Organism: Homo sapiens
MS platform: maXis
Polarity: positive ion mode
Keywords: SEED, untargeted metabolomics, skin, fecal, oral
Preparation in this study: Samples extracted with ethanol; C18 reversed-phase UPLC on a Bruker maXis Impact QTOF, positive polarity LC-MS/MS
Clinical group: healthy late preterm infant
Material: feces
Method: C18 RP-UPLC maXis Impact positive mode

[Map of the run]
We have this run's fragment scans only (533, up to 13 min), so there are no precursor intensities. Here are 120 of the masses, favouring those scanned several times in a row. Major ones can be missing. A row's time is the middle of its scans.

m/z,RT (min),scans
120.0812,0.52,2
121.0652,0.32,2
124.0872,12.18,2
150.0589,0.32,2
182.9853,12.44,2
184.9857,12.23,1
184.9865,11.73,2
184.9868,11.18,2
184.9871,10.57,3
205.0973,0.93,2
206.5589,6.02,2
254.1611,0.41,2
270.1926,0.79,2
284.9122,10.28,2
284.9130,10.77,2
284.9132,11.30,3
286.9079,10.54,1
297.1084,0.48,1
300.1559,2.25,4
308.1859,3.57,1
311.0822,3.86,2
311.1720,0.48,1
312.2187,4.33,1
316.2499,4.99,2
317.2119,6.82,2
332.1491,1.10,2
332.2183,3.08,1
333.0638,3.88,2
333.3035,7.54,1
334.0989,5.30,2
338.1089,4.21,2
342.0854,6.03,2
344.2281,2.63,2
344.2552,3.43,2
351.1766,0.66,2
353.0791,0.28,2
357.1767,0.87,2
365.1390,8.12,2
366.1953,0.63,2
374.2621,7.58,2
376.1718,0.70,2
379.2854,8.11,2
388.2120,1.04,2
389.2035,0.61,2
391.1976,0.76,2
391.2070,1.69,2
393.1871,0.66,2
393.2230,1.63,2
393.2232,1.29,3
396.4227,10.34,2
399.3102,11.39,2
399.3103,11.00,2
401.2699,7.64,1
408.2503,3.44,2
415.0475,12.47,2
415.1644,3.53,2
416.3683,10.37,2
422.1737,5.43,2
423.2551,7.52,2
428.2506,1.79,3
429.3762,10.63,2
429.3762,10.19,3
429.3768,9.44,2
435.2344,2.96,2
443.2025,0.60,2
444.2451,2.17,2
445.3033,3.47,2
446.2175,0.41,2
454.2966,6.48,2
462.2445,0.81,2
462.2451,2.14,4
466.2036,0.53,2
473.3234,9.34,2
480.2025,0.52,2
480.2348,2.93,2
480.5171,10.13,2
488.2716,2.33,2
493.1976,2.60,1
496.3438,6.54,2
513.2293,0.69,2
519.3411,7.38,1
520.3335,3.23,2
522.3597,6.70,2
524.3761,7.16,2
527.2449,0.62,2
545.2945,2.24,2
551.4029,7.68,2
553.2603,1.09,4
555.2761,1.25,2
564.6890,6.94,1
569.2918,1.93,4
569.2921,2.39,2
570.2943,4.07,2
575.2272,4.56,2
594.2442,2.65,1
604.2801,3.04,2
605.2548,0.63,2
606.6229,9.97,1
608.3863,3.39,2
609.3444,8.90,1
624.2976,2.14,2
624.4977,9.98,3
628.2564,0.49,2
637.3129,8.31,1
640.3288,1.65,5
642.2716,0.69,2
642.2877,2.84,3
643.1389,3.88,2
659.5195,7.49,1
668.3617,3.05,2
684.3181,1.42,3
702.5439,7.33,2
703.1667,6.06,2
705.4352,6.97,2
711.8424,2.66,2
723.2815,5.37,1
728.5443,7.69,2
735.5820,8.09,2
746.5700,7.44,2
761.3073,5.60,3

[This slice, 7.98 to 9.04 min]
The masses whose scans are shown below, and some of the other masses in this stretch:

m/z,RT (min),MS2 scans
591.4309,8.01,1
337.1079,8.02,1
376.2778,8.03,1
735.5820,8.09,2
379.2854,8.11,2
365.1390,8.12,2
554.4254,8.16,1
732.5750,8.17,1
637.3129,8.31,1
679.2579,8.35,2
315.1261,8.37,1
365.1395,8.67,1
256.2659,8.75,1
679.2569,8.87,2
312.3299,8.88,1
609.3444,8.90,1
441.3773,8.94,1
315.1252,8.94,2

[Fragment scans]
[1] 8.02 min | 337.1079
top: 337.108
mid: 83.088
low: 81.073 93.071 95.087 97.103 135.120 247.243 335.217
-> Ion formula C18H18NaO5+; adduct and structure open. This ion alone may not settle the call.

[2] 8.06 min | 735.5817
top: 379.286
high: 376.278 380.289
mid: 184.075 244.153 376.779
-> Ion formula probably C42H80NaO8+. A better scan would help confirm this.

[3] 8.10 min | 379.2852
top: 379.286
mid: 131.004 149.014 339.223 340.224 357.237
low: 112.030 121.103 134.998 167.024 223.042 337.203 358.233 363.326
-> Ion formula probably C23H39O4+. A better scan would help confirm this.

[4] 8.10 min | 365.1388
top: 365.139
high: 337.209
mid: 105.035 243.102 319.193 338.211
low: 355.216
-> Ion formula C20H22NaO5+; adduct and structure open. A better scan would help confirm this.

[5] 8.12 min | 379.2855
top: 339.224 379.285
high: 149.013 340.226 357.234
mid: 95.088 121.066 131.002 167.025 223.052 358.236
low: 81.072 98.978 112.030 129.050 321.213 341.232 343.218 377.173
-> Ion formula probably C23H39O4+. A better scan would help confirm this. Much of the strong signal is not assigned to this ion.

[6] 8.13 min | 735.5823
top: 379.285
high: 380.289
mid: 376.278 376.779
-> Ion formula probably C42H80NaO8+. A better scan would help confirm this.

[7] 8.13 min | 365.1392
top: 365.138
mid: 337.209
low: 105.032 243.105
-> Ion formula C20H22NaO5+; adduct and structure open. A better scan would help confirm this.

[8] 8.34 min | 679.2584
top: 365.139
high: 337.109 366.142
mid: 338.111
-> Tentative formulas, best first: C33H43O15+, score 0.20.

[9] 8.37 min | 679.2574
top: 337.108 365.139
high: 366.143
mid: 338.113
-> Tentative formulas, best first: C40H39O10+, score 0.19.

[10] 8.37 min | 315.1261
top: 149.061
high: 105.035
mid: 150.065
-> Likely Diethylene glycol dibenzoate, O=C(OCCOCCOC(=O)c1ccccc1)c1ccccc1 or a close isomer (C18H18O5, [M+H]+).
Peaks:
- 149.061 C9H9O2+
- 105.035 C7H5O+
Candidates for C18H18O5 [M+H]+, with the chance of each:
- Diethylene glycol dibenzoate, O=C(OCCOCCOC(=O)c1ccccc1)c1ccccc1, p=45%
- none of these, p=55%

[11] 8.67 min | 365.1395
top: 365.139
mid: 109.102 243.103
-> Ion formula probably C20H22NaO5+. A better scan would help confirm this.
Peaks:
- 365.139 precursor
- 109.102 C8H13+

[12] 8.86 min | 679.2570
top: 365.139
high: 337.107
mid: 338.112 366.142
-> Tentative formulas, best first: C40H39O10+, score 0.17.

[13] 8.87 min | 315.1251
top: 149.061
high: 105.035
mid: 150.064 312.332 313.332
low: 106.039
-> Likely Diethylene glycol dibenzoate, O=C(OCCOCCOC(=O)c1ccccc1)c1ccccc1 or a close isomer (C18H18O5, [M+H]+).
Peaks:
- 149.061 C9H9O2+
- 105.035 C7H5O+
Candidates for C18H18O5 [M+H]+, with the chance of each:
- Diethylene glycol dibenzoate, O=C(OCCOCCOC(=O)c1ccccc1)c1ccccc1, p=45%
- none of these, p=55%

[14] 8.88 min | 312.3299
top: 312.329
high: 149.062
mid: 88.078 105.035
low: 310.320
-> Ion formula C20H42NO+; adduct and structure open. A better scan would help confirm this.

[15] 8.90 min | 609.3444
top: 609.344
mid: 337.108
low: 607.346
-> Ion formula probably C34H50NaO8+. A better scan would help confirm this.
Peaks:
- 609.344 precursor
- 337.108 C18H18NaO5+

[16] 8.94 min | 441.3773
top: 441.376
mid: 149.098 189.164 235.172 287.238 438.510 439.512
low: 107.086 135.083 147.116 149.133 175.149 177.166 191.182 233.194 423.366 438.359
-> Ion formula C30H49O2+; adduct and structure open. Likely class: Prenol lipids. A better scan would help confirm this.
Peaks:
- 441.376 precursor
- 423.366 C30H47O+ (loss of H2O)
- 287.238 C20H31O+
- 235.172 C15H23O2+
- 191.182 C14H23+
- 189.164 C14H21+
- 177.166 C13H21+
- 175.149 C13H19+
- 149.133 C11H17+
- 149.098 C10H13O+
- 147.116 C11H15+
- 107.086 C8H11+

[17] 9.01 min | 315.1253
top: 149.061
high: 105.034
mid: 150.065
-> Likely Diethylene glycol dibenzoate, O=C(OCCOCCOC(=O)c1ccccc1)c1ccccc1 or a close isomer (C18H18O5, [M+H]+).
Peaks:
- 149.061 C9H9O2+
- 105.034 C7H5O+
Candidates for C18H18O5 [M+H]+, with the chance of each:
- Diethylene glycol dibenzoate, O=C(OCCOCCOC(=O)c1ccccc1)c1ccccc1, p=45%
- none of these, p=55%

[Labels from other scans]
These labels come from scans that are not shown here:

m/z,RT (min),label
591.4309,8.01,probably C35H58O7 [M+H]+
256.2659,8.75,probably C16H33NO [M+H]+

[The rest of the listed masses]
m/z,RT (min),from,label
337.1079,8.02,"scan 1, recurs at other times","probably C18H18NaO5+ (perhaps background, or a peak's tail)"
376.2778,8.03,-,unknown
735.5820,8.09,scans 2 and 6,tentatively C42H80NaO8+
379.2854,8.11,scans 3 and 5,tentatively C23H39O4+
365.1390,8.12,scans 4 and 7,probably C20H22NaO5+
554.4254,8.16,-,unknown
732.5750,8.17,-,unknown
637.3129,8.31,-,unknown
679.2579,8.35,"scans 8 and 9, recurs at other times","unknown (perhaps background, or a peak's tail)"
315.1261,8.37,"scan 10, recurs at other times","likely Diethylene glycol dibenzoate or an isomer, C18H18O5 [M+H]+, usually a lab contaminant (perhaps background, or a peak's tail)"
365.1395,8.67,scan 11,tentatively C20H22NaO5+
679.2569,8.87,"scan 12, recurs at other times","unknown (perhaps background, or a peak's tail)"
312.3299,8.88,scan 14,probably C20H42NO+
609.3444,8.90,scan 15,tentatively C34H50NaO8+
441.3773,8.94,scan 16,probably C30H49O2+
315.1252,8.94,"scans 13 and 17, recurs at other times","likely Diethylene glycol dibenzoate or an isomer, C18H18O5 [M+H]+, usually a lab contaminant (perhaps background, or a peak's tail)"